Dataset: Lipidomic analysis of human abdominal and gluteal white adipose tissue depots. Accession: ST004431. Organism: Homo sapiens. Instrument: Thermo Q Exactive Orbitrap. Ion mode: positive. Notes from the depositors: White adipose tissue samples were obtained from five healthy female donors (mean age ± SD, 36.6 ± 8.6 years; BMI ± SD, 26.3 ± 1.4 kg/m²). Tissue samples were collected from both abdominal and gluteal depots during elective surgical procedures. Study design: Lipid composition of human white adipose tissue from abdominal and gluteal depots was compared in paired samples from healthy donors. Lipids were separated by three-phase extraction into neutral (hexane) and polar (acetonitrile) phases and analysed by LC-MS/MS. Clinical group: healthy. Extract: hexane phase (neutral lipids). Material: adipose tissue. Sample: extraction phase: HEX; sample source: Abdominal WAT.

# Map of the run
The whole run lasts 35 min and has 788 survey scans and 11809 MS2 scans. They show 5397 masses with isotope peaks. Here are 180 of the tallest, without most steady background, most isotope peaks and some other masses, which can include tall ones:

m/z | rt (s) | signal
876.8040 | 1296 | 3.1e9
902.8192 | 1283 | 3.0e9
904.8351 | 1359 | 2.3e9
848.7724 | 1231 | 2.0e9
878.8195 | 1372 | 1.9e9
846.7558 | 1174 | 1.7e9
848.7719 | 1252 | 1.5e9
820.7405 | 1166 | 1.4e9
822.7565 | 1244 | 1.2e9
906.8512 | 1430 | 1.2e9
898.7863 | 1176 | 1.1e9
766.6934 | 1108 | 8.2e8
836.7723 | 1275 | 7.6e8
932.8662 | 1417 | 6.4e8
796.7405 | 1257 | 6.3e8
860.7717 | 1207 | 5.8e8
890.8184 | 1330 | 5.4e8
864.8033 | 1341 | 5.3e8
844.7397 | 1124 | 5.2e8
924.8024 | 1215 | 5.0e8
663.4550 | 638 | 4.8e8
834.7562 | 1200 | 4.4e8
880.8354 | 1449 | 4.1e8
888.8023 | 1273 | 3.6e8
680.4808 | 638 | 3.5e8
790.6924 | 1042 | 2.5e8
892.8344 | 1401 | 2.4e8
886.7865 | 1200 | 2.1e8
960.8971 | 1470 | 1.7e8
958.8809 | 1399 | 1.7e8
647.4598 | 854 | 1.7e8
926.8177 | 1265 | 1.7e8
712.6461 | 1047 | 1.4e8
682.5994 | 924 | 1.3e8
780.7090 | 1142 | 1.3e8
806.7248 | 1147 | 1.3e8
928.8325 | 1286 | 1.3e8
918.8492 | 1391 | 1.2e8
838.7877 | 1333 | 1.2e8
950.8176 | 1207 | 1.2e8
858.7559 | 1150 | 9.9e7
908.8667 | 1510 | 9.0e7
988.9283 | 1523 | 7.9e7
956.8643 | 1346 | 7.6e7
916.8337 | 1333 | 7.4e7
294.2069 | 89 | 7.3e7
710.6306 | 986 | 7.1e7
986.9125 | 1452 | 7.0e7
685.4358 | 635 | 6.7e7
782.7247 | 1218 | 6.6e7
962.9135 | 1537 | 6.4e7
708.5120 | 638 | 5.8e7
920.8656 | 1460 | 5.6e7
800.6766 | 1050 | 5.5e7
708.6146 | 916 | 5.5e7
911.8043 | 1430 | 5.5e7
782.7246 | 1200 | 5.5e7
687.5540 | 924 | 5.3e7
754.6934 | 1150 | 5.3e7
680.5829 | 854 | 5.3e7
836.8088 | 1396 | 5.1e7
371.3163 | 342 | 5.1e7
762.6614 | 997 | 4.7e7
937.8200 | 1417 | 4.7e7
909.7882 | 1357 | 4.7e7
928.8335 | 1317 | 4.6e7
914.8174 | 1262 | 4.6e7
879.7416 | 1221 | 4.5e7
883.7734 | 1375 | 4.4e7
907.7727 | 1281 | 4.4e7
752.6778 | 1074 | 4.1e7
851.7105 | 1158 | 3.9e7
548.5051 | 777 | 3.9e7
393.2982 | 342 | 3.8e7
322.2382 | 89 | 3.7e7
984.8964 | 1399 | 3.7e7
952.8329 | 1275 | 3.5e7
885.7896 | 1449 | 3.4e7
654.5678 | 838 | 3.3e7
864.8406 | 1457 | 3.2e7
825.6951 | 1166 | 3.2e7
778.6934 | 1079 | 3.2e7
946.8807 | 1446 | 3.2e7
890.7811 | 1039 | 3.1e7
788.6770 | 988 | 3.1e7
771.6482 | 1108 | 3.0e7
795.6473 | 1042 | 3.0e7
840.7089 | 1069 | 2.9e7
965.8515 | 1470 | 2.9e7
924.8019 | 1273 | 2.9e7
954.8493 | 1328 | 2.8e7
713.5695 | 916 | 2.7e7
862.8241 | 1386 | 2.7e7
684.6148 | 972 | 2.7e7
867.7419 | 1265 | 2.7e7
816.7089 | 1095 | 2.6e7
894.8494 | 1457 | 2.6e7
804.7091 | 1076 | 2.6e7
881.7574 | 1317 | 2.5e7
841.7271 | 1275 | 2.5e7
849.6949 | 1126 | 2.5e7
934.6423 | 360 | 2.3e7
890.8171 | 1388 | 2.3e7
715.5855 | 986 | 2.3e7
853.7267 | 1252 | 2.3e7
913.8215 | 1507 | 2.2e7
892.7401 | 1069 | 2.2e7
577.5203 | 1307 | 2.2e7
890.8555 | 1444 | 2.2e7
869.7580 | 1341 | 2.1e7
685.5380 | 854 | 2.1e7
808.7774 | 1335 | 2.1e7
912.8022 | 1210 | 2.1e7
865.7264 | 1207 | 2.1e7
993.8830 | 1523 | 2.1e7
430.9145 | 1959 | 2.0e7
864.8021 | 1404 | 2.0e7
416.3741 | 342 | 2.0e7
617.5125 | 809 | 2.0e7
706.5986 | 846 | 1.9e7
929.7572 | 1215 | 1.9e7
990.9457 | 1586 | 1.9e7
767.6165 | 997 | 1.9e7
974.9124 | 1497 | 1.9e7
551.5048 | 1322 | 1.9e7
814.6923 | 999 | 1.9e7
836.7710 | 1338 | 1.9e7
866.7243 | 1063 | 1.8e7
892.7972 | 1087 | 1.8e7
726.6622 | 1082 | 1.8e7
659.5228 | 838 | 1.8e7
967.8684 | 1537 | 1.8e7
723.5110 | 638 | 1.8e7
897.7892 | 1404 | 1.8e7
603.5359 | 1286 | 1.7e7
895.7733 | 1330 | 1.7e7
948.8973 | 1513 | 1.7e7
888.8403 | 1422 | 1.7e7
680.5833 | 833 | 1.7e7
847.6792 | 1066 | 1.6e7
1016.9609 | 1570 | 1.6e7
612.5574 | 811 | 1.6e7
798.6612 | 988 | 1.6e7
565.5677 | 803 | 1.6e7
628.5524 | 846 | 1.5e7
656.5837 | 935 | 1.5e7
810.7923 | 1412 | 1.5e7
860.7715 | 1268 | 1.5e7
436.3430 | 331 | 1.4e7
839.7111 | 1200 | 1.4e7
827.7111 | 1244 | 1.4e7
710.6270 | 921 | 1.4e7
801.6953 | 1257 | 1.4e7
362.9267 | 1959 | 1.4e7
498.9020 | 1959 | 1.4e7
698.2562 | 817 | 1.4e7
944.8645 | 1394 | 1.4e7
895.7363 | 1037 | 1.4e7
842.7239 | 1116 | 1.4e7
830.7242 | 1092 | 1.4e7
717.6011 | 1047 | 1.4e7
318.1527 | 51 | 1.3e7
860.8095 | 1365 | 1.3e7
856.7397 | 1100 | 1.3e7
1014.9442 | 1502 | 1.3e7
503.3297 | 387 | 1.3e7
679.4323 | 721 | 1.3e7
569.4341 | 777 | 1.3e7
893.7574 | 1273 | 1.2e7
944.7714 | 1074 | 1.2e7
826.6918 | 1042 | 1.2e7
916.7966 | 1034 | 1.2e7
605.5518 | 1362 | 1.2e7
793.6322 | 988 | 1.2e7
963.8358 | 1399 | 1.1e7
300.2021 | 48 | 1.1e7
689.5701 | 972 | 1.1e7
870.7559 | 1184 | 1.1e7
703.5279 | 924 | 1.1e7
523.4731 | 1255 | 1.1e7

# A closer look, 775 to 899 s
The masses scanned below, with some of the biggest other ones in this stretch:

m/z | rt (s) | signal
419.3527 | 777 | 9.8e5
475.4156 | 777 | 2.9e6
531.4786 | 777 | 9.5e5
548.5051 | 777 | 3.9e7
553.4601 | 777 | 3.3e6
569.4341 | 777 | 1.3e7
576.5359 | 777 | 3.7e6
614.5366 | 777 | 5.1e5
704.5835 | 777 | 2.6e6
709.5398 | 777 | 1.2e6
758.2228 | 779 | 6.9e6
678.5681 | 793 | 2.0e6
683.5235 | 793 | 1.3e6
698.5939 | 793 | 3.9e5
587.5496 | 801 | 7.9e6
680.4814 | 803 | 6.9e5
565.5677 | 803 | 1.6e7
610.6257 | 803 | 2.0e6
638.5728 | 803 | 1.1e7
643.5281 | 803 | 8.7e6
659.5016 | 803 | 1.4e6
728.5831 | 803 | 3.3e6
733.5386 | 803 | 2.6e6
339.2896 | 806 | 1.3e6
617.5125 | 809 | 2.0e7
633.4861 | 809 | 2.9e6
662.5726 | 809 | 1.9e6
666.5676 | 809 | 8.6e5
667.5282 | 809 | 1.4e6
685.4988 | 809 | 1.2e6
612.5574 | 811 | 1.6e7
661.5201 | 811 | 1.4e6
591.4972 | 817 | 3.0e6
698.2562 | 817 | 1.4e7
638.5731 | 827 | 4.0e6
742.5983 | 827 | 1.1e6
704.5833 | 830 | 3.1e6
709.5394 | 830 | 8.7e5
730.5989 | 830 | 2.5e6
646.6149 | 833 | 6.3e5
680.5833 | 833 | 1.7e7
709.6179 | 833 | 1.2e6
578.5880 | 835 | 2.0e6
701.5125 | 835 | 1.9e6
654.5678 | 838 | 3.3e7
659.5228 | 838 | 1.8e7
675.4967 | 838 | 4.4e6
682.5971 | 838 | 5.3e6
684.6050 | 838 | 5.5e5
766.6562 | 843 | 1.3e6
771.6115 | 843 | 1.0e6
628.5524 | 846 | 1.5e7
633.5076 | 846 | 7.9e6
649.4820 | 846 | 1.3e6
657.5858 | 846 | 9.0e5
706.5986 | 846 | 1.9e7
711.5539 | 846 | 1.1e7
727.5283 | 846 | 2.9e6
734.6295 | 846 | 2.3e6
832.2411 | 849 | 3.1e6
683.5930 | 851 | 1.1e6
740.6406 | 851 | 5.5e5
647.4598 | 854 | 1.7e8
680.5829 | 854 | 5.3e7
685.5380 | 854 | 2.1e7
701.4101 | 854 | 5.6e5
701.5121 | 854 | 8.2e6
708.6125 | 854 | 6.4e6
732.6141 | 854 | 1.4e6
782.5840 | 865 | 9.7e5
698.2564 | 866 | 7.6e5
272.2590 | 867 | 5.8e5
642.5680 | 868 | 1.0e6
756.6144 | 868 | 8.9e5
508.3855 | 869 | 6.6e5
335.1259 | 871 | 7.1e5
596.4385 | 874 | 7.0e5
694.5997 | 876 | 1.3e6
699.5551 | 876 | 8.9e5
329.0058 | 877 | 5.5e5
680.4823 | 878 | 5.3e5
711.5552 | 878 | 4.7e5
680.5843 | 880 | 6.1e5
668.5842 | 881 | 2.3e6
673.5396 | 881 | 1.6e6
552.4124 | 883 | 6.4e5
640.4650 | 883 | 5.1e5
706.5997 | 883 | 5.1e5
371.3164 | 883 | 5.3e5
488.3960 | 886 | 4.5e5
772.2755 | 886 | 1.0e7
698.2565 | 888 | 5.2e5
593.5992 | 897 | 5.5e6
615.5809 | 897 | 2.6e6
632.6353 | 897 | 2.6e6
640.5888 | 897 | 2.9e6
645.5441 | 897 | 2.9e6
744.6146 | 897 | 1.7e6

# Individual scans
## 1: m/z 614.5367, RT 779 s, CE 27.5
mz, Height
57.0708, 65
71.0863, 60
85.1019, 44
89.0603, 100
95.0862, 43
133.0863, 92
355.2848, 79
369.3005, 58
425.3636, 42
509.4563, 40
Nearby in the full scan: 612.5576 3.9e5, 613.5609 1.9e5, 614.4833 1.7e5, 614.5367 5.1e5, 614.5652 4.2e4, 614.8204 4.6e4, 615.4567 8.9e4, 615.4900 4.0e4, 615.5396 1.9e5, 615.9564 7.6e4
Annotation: Level 3: TG 33:0 | C36H68O6 | [M+NH4]+.
Peaks:
- 425.3636: C26H49O4+
- 369.3005: C22H41O4+
- 95.0862: C7H11+
- 85.1019: C6H13+
- 71.0863: C5H11+
- 57.0708: C4H9+

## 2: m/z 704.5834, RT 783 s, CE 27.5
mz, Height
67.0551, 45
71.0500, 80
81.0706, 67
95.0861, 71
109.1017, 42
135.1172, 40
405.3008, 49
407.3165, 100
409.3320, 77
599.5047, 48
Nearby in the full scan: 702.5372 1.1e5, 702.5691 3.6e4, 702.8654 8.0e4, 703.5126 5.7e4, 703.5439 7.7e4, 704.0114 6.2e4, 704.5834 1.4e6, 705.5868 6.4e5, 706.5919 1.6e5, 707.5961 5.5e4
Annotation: Likely formula C43H74O6 ([M+NH4]+, ion C43H78NO6+). Class: Glycerolipids.
Peaks:
- 599.5047: C39H67O4+
- 409.3320: C25H45O4+
- 407.3165: C25H43O4+
- 405.3008: C25H41O4+
- 109.1017: C8H13+
- 95.0861: C7H11+
- 81.0706: C6H9+
- 71.0500: C4H7O+
- 67.0551: C5H7+

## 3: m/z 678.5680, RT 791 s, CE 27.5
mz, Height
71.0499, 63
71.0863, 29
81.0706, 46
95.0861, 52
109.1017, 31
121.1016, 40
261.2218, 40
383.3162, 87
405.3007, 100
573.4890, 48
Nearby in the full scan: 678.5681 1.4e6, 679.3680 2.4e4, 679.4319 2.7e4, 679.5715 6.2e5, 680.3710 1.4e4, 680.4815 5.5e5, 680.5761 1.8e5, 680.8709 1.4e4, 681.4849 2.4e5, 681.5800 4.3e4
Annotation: Likely formula C41H72O6 ([M+NH4]+, ion C41H76NO6+).
Peaks:
- 573.4890: C37H65O4+
- 405.3007: C25H41O4+
- 383.3162: C23H43O4+
- 261.2218: C18H29O+
- 109.1017: C8H13+
- 95.0861: C7H11+
- 81.0706: C6H9+
- 71.0863: C5H11+
- 71.0499: C4H7O+

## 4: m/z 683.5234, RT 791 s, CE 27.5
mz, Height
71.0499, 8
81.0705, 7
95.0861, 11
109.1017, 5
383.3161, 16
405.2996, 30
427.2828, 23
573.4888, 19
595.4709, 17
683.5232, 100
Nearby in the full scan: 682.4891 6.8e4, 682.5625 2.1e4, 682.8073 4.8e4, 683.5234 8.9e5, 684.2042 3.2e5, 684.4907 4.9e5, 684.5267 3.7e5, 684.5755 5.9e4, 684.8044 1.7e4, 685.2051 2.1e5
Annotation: Elutes with scan 3, and together they fit one molecule, C41H72O6, as [M+NH4]+ there and [M+Na]+ here. The ion is then C41H72NaO6+.
Peaks:
- 683.5232: precursor
- 595.4709: C37H64NaO4+ loss of C4H8O2
- 427.2828: C25H40NaO4+
- 405.2996: C23H42NaO4+
- 109.1017: C8H13+
- 95.0861: C7H11+
- 81.0705: C6H9+
- 71.0499: C4H7O+

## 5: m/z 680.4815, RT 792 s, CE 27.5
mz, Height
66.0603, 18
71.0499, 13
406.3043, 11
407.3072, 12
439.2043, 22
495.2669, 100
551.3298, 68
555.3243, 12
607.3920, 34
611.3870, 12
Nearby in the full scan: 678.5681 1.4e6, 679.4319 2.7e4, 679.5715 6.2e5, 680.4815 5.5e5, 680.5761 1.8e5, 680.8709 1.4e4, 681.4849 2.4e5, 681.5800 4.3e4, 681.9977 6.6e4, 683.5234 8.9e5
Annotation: Ion formula C42H67NO4P+; adduct and structure open. Another ion of the same compound would help confirm this.
Peaks:
- 607.3920: C38H56O4P+ loss of C4H11N
- 551.3298: C34H48O4P+
- 495.2669: C30H40O4P+
- 439.2043: C26H32O4P+
- 71.0499: C4H7O+

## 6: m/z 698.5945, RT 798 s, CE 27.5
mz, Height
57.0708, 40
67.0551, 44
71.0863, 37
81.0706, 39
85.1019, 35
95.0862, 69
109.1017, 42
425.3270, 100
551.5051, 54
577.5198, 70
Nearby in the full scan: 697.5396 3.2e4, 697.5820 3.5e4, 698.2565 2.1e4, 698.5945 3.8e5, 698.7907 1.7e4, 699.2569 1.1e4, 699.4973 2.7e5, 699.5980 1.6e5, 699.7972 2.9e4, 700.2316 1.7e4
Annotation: Tentative composition C41H80NO7+.
Peaks:
- 551.5051: C35H67O4+
- 425.3270: C25H45O5+
- 109.1017: C8H13+
- 95.0862: C7H11+
- 85.1019: C6H13+
- 81.0706: C6H9+
- 71.0863: C5H11+
- 67.0551: C5H7+
- 57.0708: C4H9+

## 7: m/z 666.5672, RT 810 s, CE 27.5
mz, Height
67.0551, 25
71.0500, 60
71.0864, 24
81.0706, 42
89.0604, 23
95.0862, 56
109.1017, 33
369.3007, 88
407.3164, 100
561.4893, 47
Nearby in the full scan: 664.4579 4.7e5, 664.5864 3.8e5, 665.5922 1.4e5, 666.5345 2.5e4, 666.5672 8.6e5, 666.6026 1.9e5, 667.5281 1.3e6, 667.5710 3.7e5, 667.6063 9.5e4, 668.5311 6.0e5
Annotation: Likely formula C40H72O6 ([M+NH4]+, ion C40H76NO6+). Class: Glycerolipids.
Peaks:
- 561.4893: C36H65O4+
- 407.3164: C25H43O4+
- 369.3007: C22H41O4+
- 109.1017: C8H13+
- 95.0862: C7H11+
- 81.0706: C6H9+
- 71.0864: C5H11+
- 71.0500: C4H7O+
- 67.0551: C5H7+

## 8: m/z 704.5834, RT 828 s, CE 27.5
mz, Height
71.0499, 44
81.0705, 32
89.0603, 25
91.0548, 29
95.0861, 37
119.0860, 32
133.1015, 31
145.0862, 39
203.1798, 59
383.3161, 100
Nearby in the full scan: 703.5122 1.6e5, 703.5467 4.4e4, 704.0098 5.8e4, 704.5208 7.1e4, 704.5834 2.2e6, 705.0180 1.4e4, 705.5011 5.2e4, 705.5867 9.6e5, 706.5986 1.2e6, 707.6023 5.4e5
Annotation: Likely formula C43H74O6 ([M+NH4]+, ion C43H78NO6+). Class: Glycerolipids.
Peaks:
- 383.3161: C23H43O4+
- 203.1798: C15H23+
- 145.0862: C7H13O3+
- 133.1015: C10H13+
- 119.0860: C9H11+
- 95.0861: C7H11+
- 91.0548: C7H7+
- 81.0705: C6H9+
- 71.0499: C4H7O+

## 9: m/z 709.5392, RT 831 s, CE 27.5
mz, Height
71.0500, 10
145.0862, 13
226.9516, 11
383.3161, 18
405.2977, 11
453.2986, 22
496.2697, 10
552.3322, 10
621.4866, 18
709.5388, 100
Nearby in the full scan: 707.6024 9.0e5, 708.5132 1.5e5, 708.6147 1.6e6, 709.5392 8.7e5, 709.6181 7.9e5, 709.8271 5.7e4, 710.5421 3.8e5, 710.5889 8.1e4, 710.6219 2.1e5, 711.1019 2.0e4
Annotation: Appears at about the same time as scan 8, and the two masses fit one molecule, C43H74O6, as [M+NH4]+ there and [M+Na]+ here. That would make the ion C43H74NaO6+.
Peaks:
- 709.5388: precursor
- 621.4866: C39H66NaO4+ loss of C4H8O2
- 453.2986: C27H42NaO4+
- 383.3161: C21H44NaO4+
- 145.0862: C7H13O3+
- 71.0500: C4H7O+

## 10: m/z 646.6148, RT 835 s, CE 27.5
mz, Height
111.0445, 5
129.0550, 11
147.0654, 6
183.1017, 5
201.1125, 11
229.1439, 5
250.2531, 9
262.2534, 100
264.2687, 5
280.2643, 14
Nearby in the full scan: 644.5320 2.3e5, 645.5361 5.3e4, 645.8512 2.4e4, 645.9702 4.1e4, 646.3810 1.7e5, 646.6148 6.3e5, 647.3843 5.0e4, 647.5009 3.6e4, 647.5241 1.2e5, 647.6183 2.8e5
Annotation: Likely formula C42H79NO3 ([M+H]+, ion C42H80NO3+).
Peaks:
- 280.2643: C18H34NO+
- 262.2534: C18H32N+
- 183.1017: C10H15O3+
- 129.0550: C6H9O3+
- 111.0445: C6H7O2+

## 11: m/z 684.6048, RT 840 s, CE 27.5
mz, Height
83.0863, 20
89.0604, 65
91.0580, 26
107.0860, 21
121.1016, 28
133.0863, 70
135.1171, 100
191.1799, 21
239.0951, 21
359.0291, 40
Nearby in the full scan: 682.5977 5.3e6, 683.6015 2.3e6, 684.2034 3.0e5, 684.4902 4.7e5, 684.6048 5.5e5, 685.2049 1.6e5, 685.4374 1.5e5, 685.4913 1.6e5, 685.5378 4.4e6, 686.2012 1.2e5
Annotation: Small ions: 133.0863 C6H13O3+, 107.0860 C8H11+, 89.0604 C4H9O2+, 83.0863 C6H11+. Possible markers: 133.0863 (polyethylene glycol unit), 89.0604 (polyethylene glycol unit). The spectrum may be mixed.

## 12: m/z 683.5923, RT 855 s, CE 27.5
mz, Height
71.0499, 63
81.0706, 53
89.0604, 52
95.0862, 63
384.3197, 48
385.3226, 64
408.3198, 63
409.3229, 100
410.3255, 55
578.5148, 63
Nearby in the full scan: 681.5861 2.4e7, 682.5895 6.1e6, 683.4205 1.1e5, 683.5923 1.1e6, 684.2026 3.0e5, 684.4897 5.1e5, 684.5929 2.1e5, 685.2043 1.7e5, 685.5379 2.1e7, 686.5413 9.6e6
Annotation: Tentative composition C40H79N2O6+. Another ion of the same compound would help confirm this.

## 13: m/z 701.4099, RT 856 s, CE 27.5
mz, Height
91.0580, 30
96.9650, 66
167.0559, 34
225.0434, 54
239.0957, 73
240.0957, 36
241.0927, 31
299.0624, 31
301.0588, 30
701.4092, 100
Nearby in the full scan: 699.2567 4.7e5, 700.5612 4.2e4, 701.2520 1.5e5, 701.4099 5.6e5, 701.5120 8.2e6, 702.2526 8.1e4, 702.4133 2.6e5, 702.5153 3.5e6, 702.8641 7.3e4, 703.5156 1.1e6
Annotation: Ion formula C42H63KO4P+; adduct and structure open. Another ion of the same compound would help confirm this. The spectrum may be mixed.

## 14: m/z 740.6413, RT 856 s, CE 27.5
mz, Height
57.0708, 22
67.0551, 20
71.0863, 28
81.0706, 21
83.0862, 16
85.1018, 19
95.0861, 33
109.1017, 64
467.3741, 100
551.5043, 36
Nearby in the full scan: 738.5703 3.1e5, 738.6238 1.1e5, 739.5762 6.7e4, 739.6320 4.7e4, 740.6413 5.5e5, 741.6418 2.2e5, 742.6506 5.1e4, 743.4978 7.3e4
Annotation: Tentative composition C44H86NO7+.
Peaks:
- 551.5043: C35H67O4+
- 467.3741: C28H51O5+
- 109.1017: C8H13+
- 95.0861: C7H11+
- 85.1018: C6H13+
- 83.0862: C6H11+
- 81.0706: C6H9+
- 71.0863: C5H11+
- 67.0551: C5H7+
- 57.0708: C4H9+

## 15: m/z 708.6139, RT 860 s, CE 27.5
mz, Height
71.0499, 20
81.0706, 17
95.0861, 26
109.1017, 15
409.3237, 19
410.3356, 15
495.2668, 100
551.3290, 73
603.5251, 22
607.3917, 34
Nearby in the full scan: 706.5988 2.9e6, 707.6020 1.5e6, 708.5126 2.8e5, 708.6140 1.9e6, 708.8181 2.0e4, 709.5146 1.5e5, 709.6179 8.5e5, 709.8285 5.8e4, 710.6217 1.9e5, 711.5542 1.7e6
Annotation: Tentative composition C43H82NO6+. Some main peaks are unassigned, so the spectrum may be mixed.

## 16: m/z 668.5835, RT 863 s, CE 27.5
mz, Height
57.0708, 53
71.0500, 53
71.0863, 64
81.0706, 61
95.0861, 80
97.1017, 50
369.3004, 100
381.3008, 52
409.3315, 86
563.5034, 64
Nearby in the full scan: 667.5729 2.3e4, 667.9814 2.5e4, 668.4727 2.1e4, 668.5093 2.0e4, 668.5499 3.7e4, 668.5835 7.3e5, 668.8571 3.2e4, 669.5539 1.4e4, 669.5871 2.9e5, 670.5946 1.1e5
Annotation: triacylglycerol; TG 37:1; C40H74O6; [M+NH4]+.
Peaks:
- 381.3008: C23H41O4+
- 97.1017: C7H13+
- 95.0861: C7H11+
- 81.0706: C6H9+
- 71.0863: C5H11+
- 71.0500: C4H7O+
- 57.0708: C4H9+

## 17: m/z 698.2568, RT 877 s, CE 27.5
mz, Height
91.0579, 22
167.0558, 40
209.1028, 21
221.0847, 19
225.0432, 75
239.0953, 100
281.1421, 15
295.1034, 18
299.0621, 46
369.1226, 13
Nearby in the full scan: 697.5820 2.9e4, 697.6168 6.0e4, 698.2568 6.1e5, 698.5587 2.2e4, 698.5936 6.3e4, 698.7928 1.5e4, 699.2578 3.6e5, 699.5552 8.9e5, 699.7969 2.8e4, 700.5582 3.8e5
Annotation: Reads as siloxane background ion.

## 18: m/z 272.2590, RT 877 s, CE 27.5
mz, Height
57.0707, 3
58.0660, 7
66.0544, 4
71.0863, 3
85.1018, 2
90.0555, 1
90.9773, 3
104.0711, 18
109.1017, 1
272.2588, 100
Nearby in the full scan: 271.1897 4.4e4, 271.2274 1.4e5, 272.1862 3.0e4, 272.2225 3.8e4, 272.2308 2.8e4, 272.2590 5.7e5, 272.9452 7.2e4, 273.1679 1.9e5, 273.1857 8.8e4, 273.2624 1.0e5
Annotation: Likely 2-(Dodecyldimethylammonio)acetate, CCCCCCCCCCCC[N+](C)(C)CC(=O)[O-] or a close isomer (C16H33NO2, [M+H]+).
Peaks:
- 272.2588: precursor
- 109.1017: C8H13+
- 104.0711: C4H10NO2+
- 90.0555: C3H8NO2+
- 85.1018: C6H13+
- 71.0863: C5H11+
- 58.0660: C3H8N+
- 57.0707: C4H9+

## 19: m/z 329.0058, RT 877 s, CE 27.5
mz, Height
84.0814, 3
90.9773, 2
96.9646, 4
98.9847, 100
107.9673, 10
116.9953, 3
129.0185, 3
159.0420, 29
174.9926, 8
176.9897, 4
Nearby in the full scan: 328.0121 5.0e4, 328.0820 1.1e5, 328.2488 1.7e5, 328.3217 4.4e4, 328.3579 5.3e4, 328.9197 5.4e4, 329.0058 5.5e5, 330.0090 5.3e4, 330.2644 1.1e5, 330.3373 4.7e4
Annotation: Tentative composition C9H19Cl3O4P+. What was isolated is the M+2 isotope of that ion.

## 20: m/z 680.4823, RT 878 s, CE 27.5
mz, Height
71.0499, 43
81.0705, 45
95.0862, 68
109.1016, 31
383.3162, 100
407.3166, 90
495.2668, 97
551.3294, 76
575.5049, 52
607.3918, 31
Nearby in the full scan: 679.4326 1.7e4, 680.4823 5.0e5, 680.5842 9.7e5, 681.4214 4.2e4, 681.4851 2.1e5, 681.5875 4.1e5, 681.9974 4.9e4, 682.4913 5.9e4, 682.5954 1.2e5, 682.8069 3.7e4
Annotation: Ion formula C42H67NO4P+; adduct and structure open. Another ion of the same compound would help confirm this. The spectrum may be mixed.
Peaks:
- 551.3294: C34H48O4P+
- 495.2668: C30H40O4P+
- 109.1016: C8H13+
- 95.0862: C7H11+
- 81.0705: C6H9+
- 71.0499: C4H7O+

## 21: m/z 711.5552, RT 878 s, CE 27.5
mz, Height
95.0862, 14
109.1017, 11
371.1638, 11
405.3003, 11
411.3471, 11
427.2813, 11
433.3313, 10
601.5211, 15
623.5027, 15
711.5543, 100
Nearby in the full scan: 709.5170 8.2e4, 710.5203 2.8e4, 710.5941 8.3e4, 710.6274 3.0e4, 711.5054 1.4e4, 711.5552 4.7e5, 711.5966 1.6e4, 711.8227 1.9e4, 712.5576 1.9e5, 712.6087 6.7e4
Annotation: Tentative composition C43H76NaO6+.
Peaks:
- 711.5543: precursor
- 623.5027: C39H68NaO4+ loss of C4H8O2
- 433.3313: C25H46NaO4+
- 411.3471: C23H48NaO4+
- 405.3003: C23H42NaO4+
- 109.1017: C8H13+
- 95.0862: C7H11+

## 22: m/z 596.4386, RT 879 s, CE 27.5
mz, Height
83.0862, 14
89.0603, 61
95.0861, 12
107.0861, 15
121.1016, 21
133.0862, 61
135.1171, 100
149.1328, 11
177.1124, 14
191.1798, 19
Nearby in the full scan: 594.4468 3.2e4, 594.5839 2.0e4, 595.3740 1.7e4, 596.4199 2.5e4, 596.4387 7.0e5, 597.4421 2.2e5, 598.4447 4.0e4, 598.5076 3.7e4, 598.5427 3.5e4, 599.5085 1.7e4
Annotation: Tentative composition C30H62NO10+.
Peaks:
- 191.1798: C14H23+
- 177.1124: C8H17O4+
- 133.0862: C6H13O3+
- 107.0861: C8H11+
- 95.0861: C7H11+
- 89.0603: C4H9O2+
- 83.0862: C6H11+

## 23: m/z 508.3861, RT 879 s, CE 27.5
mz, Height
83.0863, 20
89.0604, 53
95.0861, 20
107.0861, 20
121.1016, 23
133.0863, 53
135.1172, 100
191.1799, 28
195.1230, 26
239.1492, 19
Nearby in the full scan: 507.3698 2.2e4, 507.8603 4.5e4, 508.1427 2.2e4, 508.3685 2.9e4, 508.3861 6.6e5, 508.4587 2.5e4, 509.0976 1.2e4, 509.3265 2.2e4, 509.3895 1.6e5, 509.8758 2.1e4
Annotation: Likely formula C26H50O8 ([M+NH4]+, ion C26H54NO8+).
Peaks:
- 239.1492: C10H23O6+
- 195.1230: C8H19O5+
- 191.1799: C14H23+
- 133.0863: C6H13O3+
- 107.0861: C8H11+
- 95.0861: C7H11+
- 89.0604: C4H9O2+
- 83.0863: C6H11+

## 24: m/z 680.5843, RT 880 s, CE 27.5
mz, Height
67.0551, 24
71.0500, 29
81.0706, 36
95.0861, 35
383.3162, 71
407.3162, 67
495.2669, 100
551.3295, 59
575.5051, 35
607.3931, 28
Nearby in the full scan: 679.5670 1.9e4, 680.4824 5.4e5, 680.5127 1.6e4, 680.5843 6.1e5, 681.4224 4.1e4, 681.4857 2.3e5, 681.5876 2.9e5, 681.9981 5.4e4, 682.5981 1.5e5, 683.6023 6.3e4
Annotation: Ion formula C41H78NO6+; adduct and structure open.
Peaks:
- 575.5051: C37H67O4+
- 407.3162: C25H43O4+
- 383.3162: C23H43O4+
- 95.0861: C7H11+
- 81.0706: C6H9+
- 71.0500: C4H7O+
- 67.0551: C5H7+

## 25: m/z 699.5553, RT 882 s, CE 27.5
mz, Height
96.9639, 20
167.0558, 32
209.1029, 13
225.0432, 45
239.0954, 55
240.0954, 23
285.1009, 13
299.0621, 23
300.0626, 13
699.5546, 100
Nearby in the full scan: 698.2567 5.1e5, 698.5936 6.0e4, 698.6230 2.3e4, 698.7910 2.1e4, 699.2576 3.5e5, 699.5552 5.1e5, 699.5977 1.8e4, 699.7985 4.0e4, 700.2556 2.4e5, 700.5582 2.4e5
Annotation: Tentative composition C42H76NaO6+.

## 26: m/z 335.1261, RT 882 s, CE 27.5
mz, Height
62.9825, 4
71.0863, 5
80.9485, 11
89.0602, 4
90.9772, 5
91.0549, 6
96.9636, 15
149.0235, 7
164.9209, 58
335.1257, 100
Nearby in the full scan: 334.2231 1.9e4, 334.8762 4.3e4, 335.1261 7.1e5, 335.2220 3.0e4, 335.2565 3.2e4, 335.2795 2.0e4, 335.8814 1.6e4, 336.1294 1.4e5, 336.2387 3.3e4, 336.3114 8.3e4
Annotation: Ion formula C19H20NaO4+; adduct and structure open. Another ion of the same compound would help confirm this.

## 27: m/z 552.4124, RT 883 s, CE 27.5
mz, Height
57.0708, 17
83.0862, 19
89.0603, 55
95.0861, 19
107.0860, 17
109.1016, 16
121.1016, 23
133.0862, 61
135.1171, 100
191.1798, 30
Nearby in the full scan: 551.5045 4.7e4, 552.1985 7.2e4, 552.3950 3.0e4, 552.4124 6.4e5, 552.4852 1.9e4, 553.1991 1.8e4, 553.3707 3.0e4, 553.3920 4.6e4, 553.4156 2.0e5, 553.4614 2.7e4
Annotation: Tentative composition C28H58NO9+.
Peaks:
- 191.1798: C14H23+
- 133.0862: C6H13O3+
- 109.1016: C8H13+
- 107.0860: C8H11+
- 95.0861: C7H11+
- 89.0603: C4H9O2+
- 83.0862: C6H11+
- 57.0708: C4H9+

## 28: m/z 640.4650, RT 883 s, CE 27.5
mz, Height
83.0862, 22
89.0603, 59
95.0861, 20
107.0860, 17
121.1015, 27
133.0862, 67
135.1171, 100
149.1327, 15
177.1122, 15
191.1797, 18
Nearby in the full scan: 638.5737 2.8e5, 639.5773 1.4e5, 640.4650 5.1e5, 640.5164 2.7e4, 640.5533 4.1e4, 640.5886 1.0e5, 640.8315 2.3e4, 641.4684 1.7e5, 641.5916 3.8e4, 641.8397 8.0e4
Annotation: Tentative composition C32H66NO11+. The call may need more than this one scan.
Peaks:
- 191.1797: C14H23+
- 177.1122: C8H17O4+
- 133.0862: C6H13O3+
- 107.0860: C8H11+
- 95.0861: C7H11+
- 89.0603: C4H9O2+
- 83.0862: C6H11+

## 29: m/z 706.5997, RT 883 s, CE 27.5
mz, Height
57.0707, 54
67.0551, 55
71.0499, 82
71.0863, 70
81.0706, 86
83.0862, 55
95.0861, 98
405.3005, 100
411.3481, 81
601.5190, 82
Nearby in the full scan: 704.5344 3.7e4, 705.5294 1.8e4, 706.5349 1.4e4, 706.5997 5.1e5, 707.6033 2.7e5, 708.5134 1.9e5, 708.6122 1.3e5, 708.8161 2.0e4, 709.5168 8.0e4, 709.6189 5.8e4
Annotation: Tentative composition C43H80NO6+.
Peaks:
- 411.3481: C25H47O4+
- 405.3005: C25H41O4+
- 95.0861: C7H11+
- 83.0862: C6H11+
- 81.0706: C6H9+
- 71.0863: C5H11+
- 71.0499: C4H7O+
- 67.0551: C5H7+
- 57.0707: C4H9+

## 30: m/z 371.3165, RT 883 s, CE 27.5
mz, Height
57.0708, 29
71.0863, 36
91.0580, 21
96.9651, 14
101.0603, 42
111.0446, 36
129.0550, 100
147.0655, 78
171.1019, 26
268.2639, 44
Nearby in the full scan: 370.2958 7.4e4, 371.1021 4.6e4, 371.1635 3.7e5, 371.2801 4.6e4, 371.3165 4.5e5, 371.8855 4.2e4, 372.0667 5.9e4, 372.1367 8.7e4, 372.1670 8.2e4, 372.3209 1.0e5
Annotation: Tentatively Di(2-ethylhexyl) adipate, CCCCC(CC)COC(=O)CCCCC(=O)OCC(CC)CCCC (C22H42O4, [M+H]+). Class: Fatty Acyls. The spectrum may be mixed.
Ranked candidates for C22H42O4 [M+H]+:
- Di(2-ethylhexyl) adipate, CCCCC(CC)COC(=O)CCCCC(=O)OCC(CC)CCCC 0.68
- Dioctyl adipate, CCCCCCCCOC(=O)CCCCC(=O)OCCCCCCCC 0.08
- other 0.24
Peaks:
- 171.1019: C9H15O3+
- 147.0655: C6H11O4+
- 129.0550: C6H9O3+
- 111.0446: C6H7O2+
- 101.0603: C5H9O2+
- 71.0863: C5H11+
- 57.0708: C4H9+

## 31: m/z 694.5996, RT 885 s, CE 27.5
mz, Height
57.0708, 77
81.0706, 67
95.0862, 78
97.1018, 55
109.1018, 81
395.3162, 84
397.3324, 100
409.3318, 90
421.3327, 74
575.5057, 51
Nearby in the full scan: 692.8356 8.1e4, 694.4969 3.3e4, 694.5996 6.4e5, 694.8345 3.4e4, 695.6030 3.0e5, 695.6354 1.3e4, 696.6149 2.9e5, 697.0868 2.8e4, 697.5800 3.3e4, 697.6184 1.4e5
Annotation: Tentative composition C42H80NO6+.
Peaks:
- 575.5057: C37H67O4+
- 421.3327: C26H45O4+
- 397.3324: C24H45O4+
- 395.3162: C24H43O4+
- 109.1018: C8H13+
- 97.1018: C7H13+
- 95.0862: C7H11+
- 81.0706: C6H9+
- 57.0708: C4H9+

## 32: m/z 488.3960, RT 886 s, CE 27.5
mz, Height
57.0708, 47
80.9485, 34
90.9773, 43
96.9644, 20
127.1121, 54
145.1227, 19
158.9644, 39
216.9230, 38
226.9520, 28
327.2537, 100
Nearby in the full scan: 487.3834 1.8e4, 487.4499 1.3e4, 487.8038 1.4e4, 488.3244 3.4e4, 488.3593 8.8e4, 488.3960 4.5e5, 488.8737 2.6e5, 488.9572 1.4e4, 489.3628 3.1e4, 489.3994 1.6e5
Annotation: Tentative composition C27H54NO6+.
Peaks:
- 327.2537: C19H35O4+
- 145.1227: C8H17O2+
- 127.1121: C8H15O+
- 57.0708: C4H9+

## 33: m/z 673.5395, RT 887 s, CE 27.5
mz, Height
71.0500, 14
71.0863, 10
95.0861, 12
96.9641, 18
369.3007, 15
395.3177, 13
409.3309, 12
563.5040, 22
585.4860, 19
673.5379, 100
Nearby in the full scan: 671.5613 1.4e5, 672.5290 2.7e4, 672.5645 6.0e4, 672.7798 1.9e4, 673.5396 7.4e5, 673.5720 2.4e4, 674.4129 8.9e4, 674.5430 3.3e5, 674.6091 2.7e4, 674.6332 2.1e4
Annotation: This mass peaks at the same time as that of scan 16, and the two masses fit one molecule, C40H74O6, as [M+NH4]+ there and [M+Na]+ here. That would make the ion C40H74NaO6+.
Peaks:
- 673.5379: precursor
- 563.5040: C34H68NaO4+
- 409.3309: C23H46NaO4+
- 395.3177: C24H43O4+
- 95.0861: C7H11+
- 71.0863: C5H11+
- 71.0500: C4H7O+

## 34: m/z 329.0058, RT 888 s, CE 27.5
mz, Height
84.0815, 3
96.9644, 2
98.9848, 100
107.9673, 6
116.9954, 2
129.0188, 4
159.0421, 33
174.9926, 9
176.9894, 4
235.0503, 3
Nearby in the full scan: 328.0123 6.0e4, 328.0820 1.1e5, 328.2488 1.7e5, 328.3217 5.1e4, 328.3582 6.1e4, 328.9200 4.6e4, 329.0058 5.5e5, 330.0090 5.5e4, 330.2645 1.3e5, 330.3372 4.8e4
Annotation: Tentative composition C9H19Cl3O4P+. What was isolated is the M+2 isotope of that ion.

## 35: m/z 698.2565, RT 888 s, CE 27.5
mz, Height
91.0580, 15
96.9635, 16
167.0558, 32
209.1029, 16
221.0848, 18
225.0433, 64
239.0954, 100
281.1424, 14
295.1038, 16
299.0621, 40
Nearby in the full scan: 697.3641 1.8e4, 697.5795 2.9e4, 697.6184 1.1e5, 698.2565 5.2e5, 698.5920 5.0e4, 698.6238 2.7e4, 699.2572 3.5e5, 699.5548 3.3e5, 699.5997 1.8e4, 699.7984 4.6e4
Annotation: Reads as siloxane background ion.

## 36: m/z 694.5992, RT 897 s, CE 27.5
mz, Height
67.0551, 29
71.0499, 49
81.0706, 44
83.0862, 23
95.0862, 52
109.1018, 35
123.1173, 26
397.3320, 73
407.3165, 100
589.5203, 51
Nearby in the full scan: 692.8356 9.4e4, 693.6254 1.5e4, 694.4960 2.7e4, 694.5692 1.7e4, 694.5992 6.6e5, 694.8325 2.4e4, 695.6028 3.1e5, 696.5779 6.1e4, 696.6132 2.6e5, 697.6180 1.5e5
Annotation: Ion formula C42H80NO6+; adduct and structure open. Class: Glycerolipids.
Peaks:
- 589.5203: C38H69O4+
- 407.3165: C25H43O4+
- 397.3320: C24H45O4+
- 109.1018: C8H13+
- 95.0862: C7H11+
- 83.0862: C6H11+
- 81.0706: C6H9+
- 71.0499: C4H7O+
- 67.0551: C5H7+

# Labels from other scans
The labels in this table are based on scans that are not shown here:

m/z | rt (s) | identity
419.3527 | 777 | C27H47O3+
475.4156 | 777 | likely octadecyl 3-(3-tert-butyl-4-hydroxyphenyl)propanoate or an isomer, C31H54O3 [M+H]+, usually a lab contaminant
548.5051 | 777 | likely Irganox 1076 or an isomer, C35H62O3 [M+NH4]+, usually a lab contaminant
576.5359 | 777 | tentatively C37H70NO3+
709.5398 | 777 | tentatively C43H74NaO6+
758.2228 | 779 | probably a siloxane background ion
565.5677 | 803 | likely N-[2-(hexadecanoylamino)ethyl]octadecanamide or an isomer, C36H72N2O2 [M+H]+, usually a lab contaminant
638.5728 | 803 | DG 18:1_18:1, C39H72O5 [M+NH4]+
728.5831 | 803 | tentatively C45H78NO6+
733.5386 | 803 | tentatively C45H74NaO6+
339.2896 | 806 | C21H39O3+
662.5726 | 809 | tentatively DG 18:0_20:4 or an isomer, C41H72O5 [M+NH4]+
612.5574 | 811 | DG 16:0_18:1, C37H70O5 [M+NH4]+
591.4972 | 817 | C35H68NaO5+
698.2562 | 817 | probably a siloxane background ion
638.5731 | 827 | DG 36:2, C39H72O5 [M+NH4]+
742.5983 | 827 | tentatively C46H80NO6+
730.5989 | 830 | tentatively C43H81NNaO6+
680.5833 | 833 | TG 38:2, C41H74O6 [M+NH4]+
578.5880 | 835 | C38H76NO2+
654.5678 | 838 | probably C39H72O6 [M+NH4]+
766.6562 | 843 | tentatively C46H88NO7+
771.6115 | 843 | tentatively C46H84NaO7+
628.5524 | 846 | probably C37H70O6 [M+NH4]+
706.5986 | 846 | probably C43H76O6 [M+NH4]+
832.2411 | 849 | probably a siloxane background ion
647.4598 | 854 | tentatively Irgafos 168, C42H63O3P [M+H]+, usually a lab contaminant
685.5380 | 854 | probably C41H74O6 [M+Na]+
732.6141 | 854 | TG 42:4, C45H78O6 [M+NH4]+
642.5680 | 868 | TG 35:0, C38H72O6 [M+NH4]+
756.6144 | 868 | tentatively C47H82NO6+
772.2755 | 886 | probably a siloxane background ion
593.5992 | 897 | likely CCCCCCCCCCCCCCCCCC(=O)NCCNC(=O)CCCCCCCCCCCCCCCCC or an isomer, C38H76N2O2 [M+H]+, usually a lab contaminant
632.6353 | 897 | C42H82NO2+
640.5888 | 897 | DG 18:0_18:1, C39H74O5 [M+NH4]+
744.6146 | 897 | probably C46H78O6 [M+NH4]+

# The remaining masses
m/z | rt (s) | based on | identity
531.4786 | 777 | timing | probably [M+H]+ of the molecule that gives 548.5051 (likely Irganox 1076 or an isomer), usually a lab contaminant
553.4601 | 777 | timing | probably [M+Na]+ of the molecule that gives 548.5051 (likely Irganox 1076 or an isomer), usually a lab contaminant
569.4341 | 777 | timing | probably [M+K]+ of the molecule that gives 548.5051 (likely Irganox 1076 or an isomer), usually a lab contaminant
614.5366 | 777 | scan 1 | TG 33:0, C36H68O6 [M+NH4]+
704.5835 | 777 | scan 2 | probably C43H74O6 [M+NH4]+
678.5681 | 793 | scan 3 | probably C41H72O6 [M+NH4]+
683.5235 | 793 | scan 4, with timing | probably [M+Na]+ of the molecule that gives 678.5681 (C41H72O6)
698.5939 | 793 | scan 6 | tentatively C41H80NO7+
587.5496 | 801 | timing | probably [M+Na]+ of the molecule that gives 565.5677 (likely N-[2-(hexadecanoylamino)ethyl]octadecanamide or an isomer), usually a lab contaminant
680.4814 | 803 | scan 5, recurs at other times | probably C42H67NO4P+ (perhaps background, or a peak's tail)
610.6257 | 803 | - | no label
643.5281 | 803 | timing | probably [M+Na]+ of the molecule that gives 638.5728 (DG 18:1_18:1)
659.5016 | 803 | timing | probably [M+K]+ of the molecule that gives 638.5728 (DG 18:1_18:1)
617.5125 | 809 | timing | probably [M+Na]+ of the molecule that gives 612.5574 (DG 16:0_18:1)
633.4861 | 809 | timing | probably [M+K]+ of the molecule that gives 612.5574 (DG 16:0_18:1)
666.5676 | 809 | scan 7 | probably C40H72O6 [M+NH4]+
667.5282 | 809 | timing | probably [M+Na]+ of the molecule that gives 662.5726 (tentatively DG 18:0_20:4 or an isomer)
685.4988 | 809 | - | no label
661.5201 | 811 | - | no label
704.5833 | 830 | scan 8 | probably C43H74O6 [M+NH4]+
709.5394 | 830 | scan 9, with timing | probably [M+Na]+ of the molecule that gives 704.5833 (C43H74O6)
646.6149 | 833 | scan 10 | probably C42H79NO3 [M+H]+
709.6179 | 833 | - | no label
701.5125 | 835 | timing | probably [M+K]+ of the molecule that gives 680.5833 (TG 38:2)
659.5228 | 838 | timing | probably [M+Na]+ of the molecule that gives 654.5678 (C39H72O6)
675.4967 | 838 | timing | probably [M+K]+ of the molecule that gives 654.5678 (C39H72O6)
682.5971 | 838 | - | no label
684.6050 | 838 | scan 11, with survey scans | probably an isotope peak of 682.5971
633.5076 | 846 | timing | probably [M+Na]+ of the molecule that gives 628.5524 (C37H70O6)
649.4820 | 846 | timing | probably [M+K]+ of the molecule that gives 628.5524 (C37H70O6)
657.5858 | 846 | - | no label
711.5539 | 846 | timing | probably [M+Na]+ of the molecule that gives 706.5986 (C43H76O6)
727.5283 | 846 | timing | probably [M+K]+ of the molecule that gives 706.5986 (C43H76O6)
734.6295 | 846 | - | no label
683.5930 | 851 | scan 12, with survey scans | probably an isotope peak of 680.5829, and not the ion that its scan alone suggests
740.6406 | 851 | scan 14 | tentatively C44H86NO7+
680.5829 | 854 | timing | probably [M+NH4]+ of the molecule that gives 685.5380 (C41H74O6)
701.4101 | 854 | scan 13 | probably C42H63KO4P+ (the spectrum may be mixed)
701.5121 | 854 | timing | probably [M+K]+ of the molecule that gives 685.5380 (C41H74O6)
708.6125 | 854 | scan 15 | tentatively C43H82NO6+ (the spectrum may be mixed)
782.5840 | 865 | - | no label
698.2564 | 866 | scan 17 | probably a siloxane background ion
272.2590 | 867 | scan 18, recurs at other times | likely 2-(Dodecyldimethylammonio)acetate or an isomer, C16H33NO2 [M+H]+, usually a lab contaminant (perhaps background, or a peak's tail)
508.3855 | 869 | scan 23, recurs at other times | probably C26H50O8 [M+NH4]+ (perhaps background, or a peak's tail)
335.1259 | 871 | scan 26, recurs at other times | probably C19H20NaO4+ (perhaps background, or a peak's tail)
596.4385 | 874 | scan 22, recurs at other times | tentatively C30H62NO10+ (perhaps background, or a peak's tail)
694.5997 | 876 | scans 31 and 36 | tentatively C42H80NO6+
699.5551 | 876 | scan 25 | tentatively C42H76NaO6+
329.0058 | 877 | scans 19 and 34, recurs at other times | perhaps an isotope peak of C9H19Cl3O4P+ (perhaps background, or a peak's tail)
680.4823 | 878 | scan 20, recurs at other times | probably C42H67NO4P+ (the spectrum may be mixed) (perhaps background, or a peak's tail)
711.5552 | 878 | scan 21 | tentatively C43H76NaO6+
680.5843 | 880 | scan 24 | C41H78NO6+
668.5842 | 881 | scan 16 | TG 37:1, C40H74O6 [M+NH4]+
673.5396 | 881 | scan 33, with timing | probably [M+Na]+ of the molecule that gives 668.5842 (TG 37:1)
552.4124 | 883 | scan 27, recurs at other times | tentatively C28H58NO9+ (perhaps background, or a peak's tail)
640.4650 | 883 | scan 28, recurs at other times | tentatively C32H66NO11+ (perhaps background, or a peak's tail)
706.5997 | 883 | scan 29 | tentatively C43H80NO6+
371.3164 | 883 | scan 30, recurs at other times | tentatively Di(2-ethylhexyl) adipate, C22H42O4 [M+H]+ (the spectrum may be mixed), usually a lab contaminant (perhaps background, or a peak's tail)
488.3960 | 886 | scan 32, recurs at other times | tentatively C27H54NO6+ (perhaps background, or a peak's tail)
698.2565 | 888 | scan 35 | probably a siloxane background ion
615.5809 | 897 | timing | probably [M+Na]+ of the molecule that gives 593.5992 (C38H76N2O2), usually a lab contaminant
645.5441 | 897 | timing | probably [M+Na]+ of the molecule that gives 640.5888 (DG 18:0_18:1)

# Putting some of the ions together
- At 777 s, 4 masses probably come from one molecule, likely Irganox 1076 or an isomer (C35H62O3), usually a lab contaminant: 548.5051 [M+NH4]+, 531.4786 [M+H]+, 553.4601 [M+Na]+ and 569.4341 [M+K]+.
- At 793 s, 2 masses probably come from one molecule, C41H72O6: 678.5681 [M+NH4]+ and 683.5235 [M+Na]+.
- At 803 s, 2 masses probably come from one molecule, likely N-[2-(hexadecanoylamino)ethyl]octadecanamide or an isomer (C36H72N2O2), usually a lab contaminant: 565.5677 [M+H]+ and 587.5496 [M+Na]+.
- At 803 s, 3 masses probably come from one molecule, DG 18:1_18:1 (C39H72O5): 638.5728 [M+NH4]+, 643.5281 [M+Na]+ and 659.5016 [M+K]+.
- At 809 s, 2 masses probably come from one molecule, tentatively DG 18:0_20:4 or an isomer (C41H72O5): 662.5726 [M+NH4]+ and 667.5282 [M+Na]+.
- At 811 s, 3 masses probably come from one molecule, DG 16:0_18:1 (C37H70O5): 612.5574 [M+NH4]+, 617.5125 [M+Na]+ and 633.4861 [M+K]+.
- At 830 s, 2 masses probably come from one molecule, C43H74O6: 704.5833 [M+NH4]+ and 709.5394 [M+Na]+.
- At 833 s, 2 masses probably come from one molecule, TG 38:2 (C41H74O6): 680.5833 [M+NH4]+ and 701.5125 [M+K]+.
- At 838 s, 3 masses probably come from one molecule, C39H72O6: 654.5678 [M+NH4]+, 659.5228 [M+Na]+ and 675.4967 [M+K]+.
- At 846 s, 3 masses probably come from one molecule, C43H76O6: 706.5986 [M+NH4]+, 711.5539 [M+Na]+ and 727.5283 [M+K]+.
- At 846 s, 3 masses probably come from one molecule, C37H70O6: 628.5524 [M+NH4]+, 633.5076 [M+Na]+ and 649.4820 [M+K]+.
- At 854 s, 3 masses probably come from one molecule, C41H74O6: 685.5380 [M+Na]+, 680.5829 [M+NH4]+ and 701.5121 [M+K]+.
- At 881 s, 2 masses probably come from one molecule, TG 37:1 (C40H74O6): 668.5842 [M+NH4]+ and 673.5396 [M+Na]+.
- At 897 s, 2 masses probably come from one molecule, likely CCCCCCCCCCCCCCCCCC(=O)NCCNC(=O)CCCCCCCCCCCCCCCCC or an isomer (C38H76N2O2), usually a lab contaminant: 593.5992 [M+H]+ and 615.5809 [M+Na]+.
- At 897 s, 2 masses probably come from one molecule, DG 18:0_18:1 (C39H74O5): 640.5888 [M+NH4]+ and 645.5441 [M+Na]+.